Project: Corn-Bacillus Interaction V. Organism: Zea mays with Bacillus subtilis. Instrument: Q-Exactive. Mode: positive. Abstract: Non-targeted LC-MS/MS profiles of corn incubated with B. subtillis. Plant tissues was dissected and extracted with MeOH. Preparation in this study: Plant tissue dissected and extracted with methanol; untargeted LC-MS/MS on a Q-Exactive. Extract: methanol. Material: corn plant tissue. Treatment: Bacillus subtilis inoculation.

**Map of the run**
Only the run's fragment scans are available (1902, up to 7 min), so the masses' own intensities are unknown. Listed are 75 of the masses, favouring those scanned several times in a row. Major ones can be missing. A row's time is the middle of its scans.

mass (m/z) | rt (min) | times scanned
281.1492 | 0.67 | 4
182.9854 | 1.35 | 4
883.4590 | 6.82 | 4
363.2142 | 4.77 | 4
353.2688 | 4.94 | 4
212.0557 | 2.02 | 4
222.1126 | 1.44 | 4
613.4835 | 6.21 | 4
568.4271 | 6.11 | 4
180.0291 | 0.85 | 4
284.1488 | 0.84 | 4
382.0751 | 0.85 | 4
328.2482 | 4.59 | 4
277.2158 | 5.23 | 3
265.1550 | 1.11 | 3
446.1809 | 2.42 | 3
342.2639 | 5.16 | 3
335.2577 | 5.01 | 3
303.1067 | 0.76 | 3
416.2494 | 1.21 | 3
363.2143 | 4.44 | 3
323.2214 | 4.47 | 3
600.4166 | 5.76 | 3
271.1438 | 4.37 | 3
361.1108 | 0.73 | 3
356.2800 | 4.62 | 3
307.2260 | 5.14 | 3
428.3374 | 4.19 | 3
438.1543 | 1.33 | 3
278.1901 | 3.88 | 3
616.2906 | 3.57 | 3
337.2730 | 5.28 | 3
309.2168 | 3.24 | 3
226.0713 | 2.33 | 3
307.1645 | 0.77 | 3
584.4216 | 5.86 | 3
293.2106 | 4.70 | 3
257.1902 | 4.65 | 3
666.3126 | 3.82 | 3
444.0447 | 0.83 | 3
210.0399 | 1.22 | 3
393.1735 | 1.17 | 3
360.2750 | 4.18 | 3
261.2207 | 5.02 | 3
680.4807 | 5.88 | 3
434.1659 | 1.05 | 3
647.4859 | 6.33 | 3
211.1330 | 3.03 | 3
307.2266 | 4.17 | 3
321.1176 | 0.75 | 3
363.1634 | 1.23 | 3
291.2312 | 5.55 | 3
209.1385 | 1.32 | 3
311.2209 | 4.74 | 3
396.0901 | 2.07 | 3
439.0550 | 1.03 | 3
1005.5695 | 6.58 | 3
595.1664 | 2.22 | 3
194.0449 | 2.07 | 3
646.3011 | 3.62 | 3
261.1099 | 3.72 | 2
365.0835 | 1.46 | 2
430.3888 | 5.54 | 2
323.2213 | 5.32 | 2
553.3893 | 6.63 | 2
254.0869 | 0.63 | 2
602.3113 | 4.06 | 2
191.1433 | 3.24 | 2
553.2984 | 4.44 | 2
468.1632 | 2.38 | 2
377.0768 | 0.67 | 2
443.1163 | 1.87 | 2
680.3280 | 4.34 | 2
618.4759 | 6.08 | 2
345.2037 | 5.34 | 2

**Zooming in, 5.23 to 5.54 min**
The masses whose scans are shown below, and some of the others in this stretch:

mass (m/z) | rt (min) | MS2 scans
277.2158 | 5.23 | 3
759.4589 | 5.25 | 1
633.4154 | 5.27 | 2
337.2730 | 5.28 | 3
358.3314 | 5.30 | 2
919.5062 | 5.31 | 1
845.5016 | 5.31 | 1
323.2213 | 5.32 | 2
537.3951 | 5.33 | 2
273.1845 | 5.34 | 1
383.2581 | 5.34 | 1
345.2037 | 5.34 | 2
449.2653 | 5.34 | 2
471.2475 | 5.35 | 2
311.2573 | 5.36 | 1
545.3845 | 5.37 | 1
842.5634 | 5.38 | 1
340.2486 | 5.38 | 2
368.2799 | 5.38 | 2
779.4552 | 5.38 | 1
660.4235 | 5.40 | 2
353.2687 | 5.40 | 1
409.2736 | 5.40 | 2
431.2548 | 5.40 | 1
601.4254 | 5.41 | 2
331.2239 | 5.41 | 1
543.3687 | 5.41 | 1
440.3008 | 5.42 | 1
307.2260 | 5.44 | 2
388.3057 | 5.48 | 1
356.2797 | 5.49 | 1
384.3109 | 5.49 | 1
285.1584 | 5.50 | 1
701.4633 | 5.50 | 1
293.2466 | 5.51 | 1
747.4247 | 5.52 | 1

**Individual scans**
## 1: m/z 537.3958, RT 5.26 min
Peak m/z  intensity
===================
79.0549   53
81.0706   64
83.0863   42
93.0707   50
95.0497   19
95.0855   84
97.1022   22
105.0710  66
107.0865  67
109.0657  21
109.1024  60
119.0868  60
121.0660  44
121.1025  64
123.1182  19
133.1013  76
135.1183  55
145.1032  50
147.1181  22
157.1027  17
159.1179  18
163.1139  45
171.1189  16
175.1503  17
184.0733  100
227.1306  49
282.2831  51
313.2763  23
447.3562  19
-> Fragments with one fitting formula: 109.0657 C7H9O+, 107.0865 C8H11+, 97.1022 C7H13+, 95.0855 C7H11+, 95.0497 C6H7O+, 93.0707 C7H9+, 83.0863 C6H11+, 81.0706 C6H9+, 79.0549 C6H7+.

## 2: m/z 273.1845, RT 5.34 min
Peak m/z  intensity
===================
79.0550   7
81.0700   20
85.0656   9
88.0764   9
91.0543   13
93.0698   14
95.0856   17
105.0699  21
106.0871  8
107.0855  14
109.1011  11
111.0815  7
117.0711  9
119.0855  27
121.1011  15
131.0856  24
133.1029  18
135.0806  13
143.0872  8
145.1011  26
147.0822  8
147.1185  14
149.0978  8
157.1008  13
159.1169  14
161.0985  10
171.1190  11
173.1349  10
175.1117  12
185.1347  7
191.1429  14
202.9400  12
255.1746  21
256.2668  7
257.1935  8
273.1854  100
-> The ion is C18H25O2+. Estimated probability 1.00.
Assigned peaks:
  m/z 79.0550 C6H7+
  m/z 81.0700 C6H9+
  m/z 85.0656 C5H9O+
  m/z 91.0543 C7H7+
  m/z 93.0698 C7H9+
  m/z 95.0856 C7H11+
  m/z 105.0699 C8H9+
  m/z 107.0855 C8H11+
  m/z 109.1011 C8H13+
  m/z 119.0855 C9H11+
  m/z 131.0856 C10H11+
  m/z 135.0806 C9H11O+
  m/z 145.1011 C11H13+
  m/z 157.1008 C12H13+
  m/z 159.1169 C12H15+
  m/z 175.1117 C12H15O+ loss of C6H10O
  m/z 191.1429 C13H19O+ loss of C5H6O
  m/z 255.1746 C18H23O+ loss of H2O
  m/z 273.1854 precursor

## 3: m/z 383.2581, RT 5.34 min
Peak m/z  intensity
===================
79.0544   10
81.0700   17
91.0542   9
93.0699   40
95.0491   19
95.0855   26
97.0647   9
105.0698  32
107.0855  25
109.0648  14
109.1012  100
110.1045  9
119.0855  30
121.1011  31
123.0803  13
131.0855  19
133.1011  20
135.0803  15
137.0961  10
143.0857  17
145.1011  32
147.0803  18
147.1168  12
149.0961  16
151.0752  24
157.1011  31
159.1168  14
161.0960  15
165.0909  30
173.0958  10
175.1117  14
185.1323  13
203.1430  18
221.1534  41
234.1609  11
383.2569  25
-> The ion is C25H35O3+. Estimated probability 1.00.
Assigned peaks:
  m/z 79.0544 C6H7+
  m/z 81.0700 C6H9+
  m/z 91.0542 C7H7+
  m/z 93.0699 C7H9+
  m/z 95.0491 C6H7O+
  m/z 95.0855 C7H11+
  m/z 97.0647 C6H9O+
  m/z 105.0698 C8H9+
  m/z 107.0855 C8H11+
  m/z 109.0648 C7H9O+
  m/z 109.1012 C8H13+
  m/z 119.0855 C9H11+
  m/z 123.0803 C8H11O+
  m/z 131.0855 C10H11+
  m/z 135.0803 C9H11O+
  m/z 137.0961 C9H13O+
  m/z 143.0857 C11H11+
  m/z 145.1011 C11H13+
  m/z 147.0803 C10H11O+
  m/z 147.1168 C11H15+
  m/z 149.0961 C10H13O+
  m/z 151.0752 C9H11O2+
  m/z 157.1011 C12H13+
  m/z 159.1168 C12H15+
  m/z 161.0960 C11H13O+
  m/z 165.0909 C10H13O2+
  m/z 173.0958 C12H13O+
  m/z 175.1117 C12H15O+
  m/z 185.1323 C14H17+
  m/z 203.1430 C14H19O+
  m/z 221.1534 C14H21O2+
  m/z 234.1609 C15H22O2+•
  m/z 383.2569 precursor

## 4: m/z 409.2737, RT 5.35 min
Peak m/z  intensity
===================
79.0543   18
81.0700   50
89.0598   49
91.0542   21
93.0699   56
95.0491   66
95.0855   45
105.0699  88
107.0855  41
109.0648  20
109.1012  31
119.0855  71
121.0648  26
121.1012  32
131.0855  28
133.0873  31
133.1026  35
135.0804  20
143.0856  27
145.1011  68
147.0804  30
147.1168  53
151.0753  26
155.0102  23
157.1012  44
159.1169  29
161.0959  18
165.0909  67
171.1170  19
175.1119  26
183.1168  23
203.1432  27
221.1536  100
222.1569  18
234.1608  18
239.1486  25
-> C27H37O3+; most likely C27H36O3 as [M+H]+. No structure assigned. Estimated probability 0.81.
Chance of each structure for C27H36O3 [M+H]+:
  Apo-10'-violaxanthal, CC(C=CC=O)=CC=CC=C(C)C=CC=C(C)C=CC12OC1(C)CC(O)CC2(C)C, p=23%
  CC(C=CC=O)=CC=CC=C(C)C=CC=C(C)C1C=C2C(C)(C)CC(O)CC2(C)O1 (in silico), p=5%
  CC(=O)CCCC(C)(C)C(=O)C=CC(C)=CC=CC(C)=CC=CC=C(C)C=CC=O, p=3%
  other, p=69%
Assigned peaks:
  m/z 79.0543 C6H7+
  m/z 81.0700 C6H9+
  m/z 91.0542 C7H7+
  m/z 93.0699 C7H9+
  m/z 95.0491 C6H7O+
  m/z 95.0855 C7H11+
  m/z 105.0699 C8H9+
  m/z 107.0855 C8H11+
  m/z 109.0648 C7H9O+
  m/z 109.1012 C8H13+
  m/z 119.0855 C9H11+
  m/z 121.0648 C8H9O+
  m/z 131.0855 C10H11+
  m/z 135.0804 C9H11O+
  m/z 143.0856 C11H11+
  m/z 145.1011 C11H13+
  m/z 147.0804 C10H11O+
  m/z 147.1168 C11H15+
  m/z 151.0753 C9H11O2+
  m/z 157.1012 C12H13+
  m/z 159.1169 C12H15+
  m/z 161.0959 C11H13O+
  m/z 165.0909 C10H13O2+
  m/z 171.1170 C13H15+
  m/z 175.1119 C12H15O+
  m/z 183.1168 C14H15+
  m/z 203.1432 C14H19O+
  m/z 221.1536 C14H21O2+
  m/z 234.1608 C15H22O2+•

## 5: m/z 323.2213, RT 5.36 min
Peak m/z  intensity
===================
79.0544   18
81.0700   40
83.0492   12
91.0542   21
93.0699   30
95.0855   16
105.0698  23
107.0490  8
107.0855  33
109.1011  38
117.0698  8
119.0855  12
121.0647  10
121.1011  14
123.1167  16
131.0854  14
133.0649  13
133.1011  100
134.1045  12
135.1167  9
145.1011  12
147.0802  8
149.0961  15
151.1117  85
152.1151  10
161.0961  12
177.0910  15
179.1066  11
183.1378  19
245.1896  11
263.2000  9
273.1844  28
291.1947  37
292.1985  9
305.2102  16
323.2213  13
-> A weak lead: FA 18:4;O2 methyl ester, C19H30O4, [M+H]+. Estimated probability 0.51.
Assigned peaks:
  m/z 79.0544 C6H7+
  m/z 81.0700 C6H9+
  m/z 83.0492 C5H7O+
  m/z 91.0542 C7H7+
  m/z 93.0699 C7H9+
  m/z 95.0855 C7H11+
  m/z 105.0698 C8H9+
  m/z 107.0490 C7H7O+
  m/z 107.0855 C8H11+
  m/z 109.1011 C8H13+
  m/z 117.0698 C9H9+
  m/z 119.0855 C9H11+
  m/z 121.0647 C8H9O+
  m/z 123.1167 C9H15+
  m/z 131.0854 C10H11+
  m/z 133.0649 C9H9O+
  m/z 135.1167 C10H15+
  m/z 145.1011 C11H13+
  m/z 147.0802 C10H11O+
  m/z 149.0961 C10H13O+
  m/z 151.1117 C10H15O+
  m/z 161.0961 C11H13O+
  m/z 177.0910 C11H13O2+
  m/z 179.1066 C11H15O2+
  m/z 183.1378 C11H19O2+
  m/z 245.1896 C17H25O+ loss of C2H6O3
  m/z 263.2000 C17H27O2+ loss of C2H4O2
  m/z 273.1844 C18H25O2+
  m/z 291.1947 C18H27O3+ loss of CH4O
  m/z 305.2102 C19H29O3+ loss of H2O
  m/z 323.2213 precursor

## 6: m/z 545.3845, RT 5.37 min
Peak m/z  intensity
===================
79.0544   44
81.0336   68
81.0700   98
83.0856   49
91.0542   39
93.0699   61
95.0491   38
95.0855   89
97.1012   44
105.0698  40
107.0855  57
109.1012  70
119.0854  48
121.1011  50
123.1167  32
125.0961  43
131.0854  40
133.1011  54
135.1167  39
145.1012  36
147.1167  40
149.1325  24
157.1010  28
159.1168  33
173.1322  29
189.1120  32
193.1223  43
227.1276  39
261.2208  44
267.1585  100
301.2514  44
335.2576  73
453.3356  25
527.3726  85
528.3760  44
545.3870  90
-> The ion is C33H53O6+. Estimated probability 0.94.
Assigned peaks:
  m/z 79.0544 C6H7+
  m/z 81.0336 C5H5O+
  m/z 81.0700 C6H9+
  m/z 83.0856 C6H11+
  m/z 91.0542 C7H7+
  m/z 93.0699 C7H9+
  m/z 95.0491 C6H7O+
  m/z 95.0855 C7H11+
  m/z 97.1012 C7H13+
  m/z 105.0698 C8H9+
  m/z 107.0855 C8H11+
  m/z 109.1012 C8H13+
  m/z 119.0854 C9H11+
  m/z 123.1167 C9H15+
  m/z 125.0961 C8H13O+
  m/z 131.0854 C10H11+
  m/z 135.1167 C10H15+
  m/z 145.1012 C11H13+
  m/z 147.1167 C11H15+
  m/z 149.1325 C11H17+
  m/z 157.1010 C12H13+
  m/z 159.1168 C12H15+
  m/z 173.1322 C13H17+
  m/z 189.1120 C9H17O4+
  m/z 193.1223 C12H17O2+
  m/z 227.1276 C12H19O4+
  m/z 261.2208 C18H29O+
  m/z 267.1585 C15H23O4+
  m/z 301.2514 C21H33O+
  m/z 335.2576 C21H35O3+
  m/z 453.3356 C30H45O3+ loss of C3H8O3
  m/z 527.3726 C33H51O5+ loss of H2O
  m/z 545.3870 precursor

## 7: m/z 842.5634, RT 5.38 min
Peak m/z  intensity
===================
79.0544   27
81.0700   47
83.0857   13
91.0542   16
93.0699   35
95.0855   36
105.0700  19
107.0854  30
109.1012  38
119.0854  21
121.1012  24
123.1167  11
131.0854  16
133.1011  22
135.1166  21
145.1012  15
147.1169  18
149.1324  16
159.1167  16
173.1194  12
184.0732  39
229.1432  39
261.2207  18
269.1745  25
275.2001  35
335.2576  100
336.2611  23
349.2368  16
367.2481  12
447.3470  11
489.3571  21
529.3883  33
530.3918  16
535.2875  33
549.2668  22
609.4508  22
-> Fragments with one fitting formula: 159.1167 C12H15+, 149.1324 C11H17+, 147.1169 C11H15+, 145.1012 C11H13+, 135.1166 C10H15+, 131.0854 C10H11+, 123.1167 C9H15+, 119.0854 C9H11+, 109.1012 C8H13+, 107.0854 C8H11+, 105.0700 C8H9+, 95.0855 C7H11+, 93.0699 C7H9+, 91.0542 C7H7+, 83.0857 C6H11+, 81.0700 C6H9+, 79.0544 C6H7+.

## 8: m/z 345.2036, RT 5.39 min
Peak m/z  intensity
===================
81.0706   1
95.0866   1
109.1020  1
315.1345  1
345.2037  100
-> Comes out with scan 5, and the two masses fit one molecule, C19H30O4, as [M+H]+ there and [M+Na]+ here. That would make the ion C19H30NaO4+.

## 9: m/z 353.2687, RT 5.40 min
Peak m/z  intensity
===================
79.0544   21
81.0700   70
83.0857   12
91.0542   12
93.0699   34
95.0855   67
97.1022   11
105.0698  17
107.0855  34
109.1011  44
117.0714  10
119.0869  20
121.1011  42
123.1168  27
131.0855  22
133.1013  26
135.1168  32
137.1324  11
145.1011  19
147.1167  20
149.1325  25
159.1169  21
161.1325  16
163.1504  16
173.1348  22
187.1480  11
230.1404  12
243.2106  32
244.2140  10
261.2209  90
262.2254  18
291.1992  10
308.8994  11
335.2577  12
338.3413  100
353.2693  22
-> The ion is C21H37O4+. Estimated probability 1.00.
Assigned peaks:
  m/z 79.0544 C6H7+
  m/z 81.0700 C6H9+
  m/z 83.0857 C6H11+
  m/z 91.0542 C7H7+
  m/z 93.0699 C7H9+
  m/z 95.0855 C7H11+
  m/z 105.0698 C8H9+
  m/z 107.0855 C8H11+
  m/z 109.1011 C8H13+
  m/z 123.1168 C9H15+
  m/z 131.0855 C10H11+
  m/z 135.1168 C10H15+
  m/z 137.1324 C10H17+
  m/z 145.1011 C11H13+
  m/z 147.1167 C11H15+
  m/z 149.1325 C11H17+
  m/z 159.1169 C12H15+
  m/z 161.1325 C12H17+
  m/z 187.1480 C14H19+
  m/z 243.2106 C18H27+
  m/z 261.2209 C18H29O+ loss of C3H8O3
  m/z 335.2577 C21H35O3+ loss of H2O
  m/z 353.2693 precursor

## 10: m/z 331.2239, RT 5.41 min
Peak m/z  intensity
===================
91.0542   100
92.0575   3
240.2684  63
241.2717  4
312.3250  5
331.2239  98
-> The ion is C19H32NaO3+. Another ion of the same compound would help confirm this. Estimated probability 0.94.
Assigned peaks:
  m/z 91.0542 C7H7+
  m/z 331.2239 precursor

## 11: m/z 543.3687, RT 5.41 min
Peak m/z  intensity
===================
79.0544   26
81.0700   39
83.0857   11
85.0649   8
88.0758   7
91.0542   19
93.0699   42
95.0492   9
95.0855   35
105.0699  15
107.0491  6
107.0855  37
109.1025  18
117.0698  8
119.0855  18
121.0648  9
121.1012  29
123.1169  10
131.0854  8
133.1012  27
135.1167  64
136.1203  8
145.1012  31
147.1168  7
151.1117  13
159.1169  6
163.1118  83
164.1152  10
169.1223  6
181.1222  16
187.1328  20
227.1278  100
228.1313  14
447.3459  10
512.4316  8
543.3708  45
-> The ion is C33H51O6+. Estimated probability 0.94.
Assigned peaks:
  m/z 79.0544 C6H7+
  m/z 81.0700 C6H9+
  m/z 83.0857 C6H11+
  m/z 85.0649 C5H9O+
  m/z 91.0542 C7H7+
  m/z 93.0699 C7H9+
  m/z 95.0492 C6H7O+
  m/z 95.0855 C7H11+
  m/z 105.0699 C8H9+
  m/z 107.0491 C7H7O+
  m/z 107.0855 C8H11+
  m/z 117.0698 C9H9+
  m/z 119.0855 C9H11+
  m/z 121.0648 C8H9O+
  m/z 123.1169 C9H15+
  m/z 131.0854 C10H11+
  m/z 135.1167 C10H15+
  m/z 145.1012 C11H13+
  m/z 147.1168 C11H15+
  m/z 151.1117 C10H15O+
  m/z 159.1169 C12H15+
  m/z 163.1118 C11H15O+
  m/z 169.1223 C10H17O2+
  m/z 181.1222 C11H17O2+
  m/z 187.1328 C10H19O3+
  m/z 227.1278 C12H19O4+
  m/z 447.3459 C28H47O4+ loss of C5H4O2
  m/z 543.3708 precursor

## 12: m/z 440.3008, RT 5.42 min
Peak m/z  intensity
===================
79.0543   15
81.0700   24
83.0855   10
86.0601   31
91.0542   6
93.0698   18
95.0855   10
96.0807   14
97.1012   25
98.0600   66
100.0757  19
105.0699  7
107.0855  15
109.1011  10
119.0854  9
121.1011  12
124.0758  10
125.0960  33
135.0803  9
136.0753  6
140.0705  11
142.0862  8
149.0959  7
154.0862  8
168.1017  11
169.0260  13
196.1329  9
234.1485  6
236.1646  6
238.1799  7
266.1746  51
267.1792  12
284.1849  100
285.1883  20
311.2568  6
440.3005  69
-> Level 4: C24H41NO6 | [M+H]+.
Assigned peaks:
  m/z 79.0543 C6H7+
  m/z 81.0700 C6H9+
  m/z 83.0855 C6H11+
  m/z 86.0601 C4H8NO+
  m/z 91.0542 C7H7+
  m/z 93.0698 C7H9+
  m/z 95.0855 C7H11+
  m/z 96.0807 C6H10N+
  m/z 97.1012 C7H13+
  m/z 98.0600 C5H8NO+
  m/z 100.0757 C5H10NO+
  m/z 105.0699 C8H9+
  m/z 107.0855 C8H11+
  m/z 109.1011 C8H13+
  m/z 119.0854 C9H11+
  m/z 124.0758 C7H10NO+
  m/z 125.0960 C8H13O+
  m/z 135.0803 C9H11O+
  m/z 136.0753 C8H10NO+
  m/z 140.0705 C7H10NO2+
  m/z 142.0862 C7H12NO2+
  m/z 149.0959 C10H13O+
  m/z 154.0862 C8H12NO2+
  m/z 168.1017 C9H14NO2+
  m/z 196.1329 C11H18NO2+
  m/z 234.1485 C14H20NO2+
  m/z 236.1646 C14H22NO2+
  m/z 238.1799 C14H24NO2+
  m/z 266.1746 C15H24NO3+
  m/z 284.1849 C15H26NO4+
  m/z 311.2568 C19H35O3+
  m/z 440.3005 precursor

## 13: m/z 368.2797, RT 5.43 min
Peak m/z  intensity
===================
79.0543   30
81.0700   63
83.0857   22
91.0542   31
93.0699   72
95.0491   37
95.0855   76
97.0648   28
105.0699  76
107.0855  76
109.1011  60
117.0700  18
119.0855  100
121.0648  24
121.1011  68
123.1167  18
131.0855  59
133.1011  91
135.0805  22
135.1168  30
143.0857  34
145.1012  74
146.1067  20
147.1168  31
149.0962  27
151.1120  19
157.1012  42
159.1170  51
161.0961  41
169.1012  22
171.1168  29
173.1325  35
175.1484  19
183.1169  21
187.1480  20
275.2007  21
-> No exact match. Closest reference: 7-hydroxy-1,4a-dimethyl-9-oxo-7-propan-2-yl-2,3,4,4b,5,6,10,10a-octahydrophenanthrene-1-carboxylic acid, CC(C)C1(O)C=C2C(=O)CC3C(C)(C(=O)O)CCCC3(C)C2CC1 ([M+NH4]+ 352.2482), shifted by +16.0313 (+CH4). (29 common, 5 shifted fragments) Formula C21H34O4, [M+NH4]+. The scaffold is a hypothesis.
Assigned peaks:
  m/z 79.0543 C6H7+
  m/z 81.0700 C6H9+
  m/z 83.0857 C6H11+
  m/z 91.0542 C7H7+
  m/z 93.0699 C7H9+
  m/z 95.0491 C6H7O+
  m/z 95.0855 C7H11+
  m/z 97.0648 C6H9O+
  m/z 105.0699 C8H9+
  m/z 107.0855 C8H11+
  m/z 109.1011 C8H13+
  m/z 117.0700 C9H9+
  m/z 119.0855 C9H11+
  m/z 121.0648 C8H9O+
  m/z 123.1167 C9H15+
  m/z 131.0855 C10H11+
  m/z 135.0805 C9H11O+
  m/z 135.1168 C10H15+
  m/z 143.0857 C11H11+
  m/z 145.1012 C11H13+
  m/z 147.1168 C11H15+
  m/z 149.0962 C10H13O+
  m/z 151.1120 C10H15O+
  m/z 157.1012 C12H13+
  m/z 159.1170 C12H15+
  m/z 169.1012 C13H13+
  m/z 171.1168 C13H15+
  m/z 173.1325 C13H17+
  m/z 175.1484 C13H19+
  m/z 183.1169 C14H15+
  m/z 187.1480 C14H19+

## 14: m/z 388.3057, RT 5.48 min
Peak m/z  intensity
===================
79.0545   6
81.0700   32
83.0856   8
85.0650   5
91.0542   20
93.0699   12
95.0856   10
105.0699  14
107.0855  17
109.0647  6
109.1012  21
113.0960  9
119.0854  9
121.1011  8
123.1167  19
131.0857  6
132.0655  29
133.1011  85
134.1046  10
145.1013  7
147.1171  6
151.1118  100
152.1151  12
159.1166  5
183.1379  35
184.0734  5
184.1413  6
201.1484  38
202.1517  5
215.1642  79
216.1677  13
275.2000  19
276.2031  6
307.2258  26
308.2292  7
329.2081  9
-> The ion is C21H42NO5+. Estimated probability 0.93.
Assigned peaks:
  m/z 79.0545 C6H7+
  m/z 81.0700 C6H9+
  m/z 83.0856 C6H11+
  m/z 85.0650 C5H9O+
  m/z 91.0542 C7H7+
  m/z 93.0699 C7H9+
  m/z 95.0856 C7H11+
  m/z 105.0699 C8H9+
  m/z 107.0855 C8H11+
  m/z 109.0647 C7H9O+
  m/z 109.1012 C8H13+
  m/z 113.0960 C7H13O+
  m/z 119.0854 C9H11+
  m/z 123.1167 C9H15+
  m/z 131.0857 C10H11+
  m/z 145.1013 C11H13+
  m/z 147.1171 C11H15+
  m/z 151.1118 C10H15O+
  m/z 159.1166 C12H15+
  m/z 183.1379 C11H19O2+
  m/z 201.1484 C11H21O3+
  m/z 215.1642 C12H23O3+
  m/z 275.2000 C18H27O2+
  m/z 307.2258 C19H31O3+

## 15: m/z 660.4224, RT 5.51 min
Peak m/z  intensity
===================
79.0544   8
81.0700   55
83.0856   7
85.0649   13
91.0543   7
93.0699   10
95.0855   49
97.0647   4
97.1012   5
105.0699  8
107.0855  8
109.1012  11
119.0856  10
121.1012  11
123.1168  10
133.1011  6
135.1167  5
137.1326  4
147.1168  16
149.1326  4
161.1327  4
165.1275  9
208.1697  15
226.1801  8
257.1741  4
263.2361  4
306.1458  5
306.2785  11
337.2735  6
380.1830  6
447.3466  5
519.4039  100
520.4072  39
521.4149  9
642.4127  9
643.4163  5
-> A weak lead: PE 27:0;O, C32H64NO9P, [M+Na]+. Another ion of the same compound would help confirm this. Estimated probability 0.69.
Assigned peaks:
  m/z 79.0544 C6H7+
  m/z 81.0700 C6H9+
  m/z 83.0856 C6H11+
  m/z 85.0649 C5H9O+
  m/z 91.0543 C7H7+
  m/z 93.0699 C7H9+
  m/z 95.0855 C7H11+
  m/z 97.0647 C6H9O+
  m/z 97.1012 C7H13+
  m/z 105.0699 C8H9+
  m/z 107.0855 C8H11+
  m/z 109.1012 C8H13+
  m/z 119.0856 C9H11+
  m/z 123.1168 C9H15+
  m/z 135.1167 C10H15+
  m/z 137.1326 C10H17+
  m/z 147.1168 C11H15+
  m/z 149.1326 C11H17+
  m/z 165.1275 C11H17O+
  m/z 208.1697 C13H22NO+
  m/z 226.1801 C13H24NO2+
  m/z 519.4039 C30H56NaO5+
  m/z 521.4149 C30H58NaO5+
  m/z 642.4127 C32H62NNaO8P+ loss of H2O

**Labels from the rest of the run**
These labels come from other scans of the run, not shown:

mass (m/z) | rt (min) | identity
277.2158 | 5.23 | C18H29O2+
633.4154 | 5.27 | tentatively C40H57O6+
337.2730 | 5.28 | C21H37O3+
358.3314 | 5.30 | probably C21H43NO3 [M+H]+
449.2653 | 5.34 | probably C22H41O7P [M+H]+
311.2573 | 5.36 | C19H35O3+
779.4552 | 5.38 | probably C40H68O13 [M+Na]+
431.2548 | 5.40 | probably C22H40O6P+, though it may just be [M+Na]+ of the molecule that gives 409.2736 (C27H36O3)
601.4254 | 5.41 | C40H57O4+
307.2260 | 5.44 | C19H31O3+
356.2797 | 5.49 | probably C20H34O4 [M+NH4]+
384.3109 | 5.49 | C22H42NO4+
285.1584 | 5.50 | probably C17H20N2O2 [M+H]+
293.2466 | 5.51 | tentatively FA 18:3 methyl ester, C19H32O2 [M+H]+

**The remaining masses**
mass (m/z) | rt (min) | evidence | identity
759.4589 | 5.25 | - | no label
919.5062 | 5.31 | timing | probably [2M+Na]+ of the molecule that gives 449.2653 (C22H41O7P)
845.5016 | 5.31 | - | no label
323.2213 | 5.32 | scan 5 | tentatively FA 18:4;O2 methyl ester, C19H30O4 [M+H]+
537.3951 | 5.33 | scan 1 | no label
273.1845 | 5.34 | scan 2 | C18H25O2+
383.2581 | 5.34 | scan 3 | C25H35O3+
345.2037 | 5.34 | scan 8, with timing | probably [M+Na]+ of the molecule that gives 323.2213 (tentatively FA 18:4;O2 methyl ester)
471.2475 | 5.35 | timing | probably [M+Na]+ of the molecule that gives 449.2653 (C22H41O7P)
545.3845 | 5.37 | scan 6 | C33H53O6+
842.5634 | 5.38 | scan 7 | no label
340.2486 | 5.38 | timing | probably [M+NH4]+ of the molecule that gives 323.2213 (tentatively FA 18:4;O2 methyl ester)
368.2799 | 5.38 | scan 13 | probably C21H34O4 [M+NH4]+
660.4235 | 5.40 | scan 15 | tentatively PE 27:0;O, C32H64NO9P [M+Na]+
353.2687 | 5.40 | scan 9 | C21H37O4+
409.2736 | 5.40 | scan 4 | probably C27H36O3 [M+H]+
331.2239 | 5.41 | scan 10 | probably C19H32NaO3+
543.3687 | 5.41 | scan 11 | C33H51O6+
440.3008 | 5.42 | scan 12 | probably C24H41NO6 [M+H]+
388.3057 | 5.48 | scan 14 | C21H42NO5+
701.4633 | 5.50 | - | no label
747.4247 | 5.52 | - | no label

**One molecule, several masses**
- At 5.32 min, 3 masses probably come from one molecule, tentatively FA 18:4;O2 methyl ester (C19H30O4): 323.2213 [M+H]+, 345.2037 [M+Na]+ and 340.2486 [M+NH4]+.
- At 5.34 min, 3 masses probably come from one molecule, C22H41O7P: 449.2653 [M+H]+, 471.2475 [M+Na]+ and 919.5062 [2M+Na]+.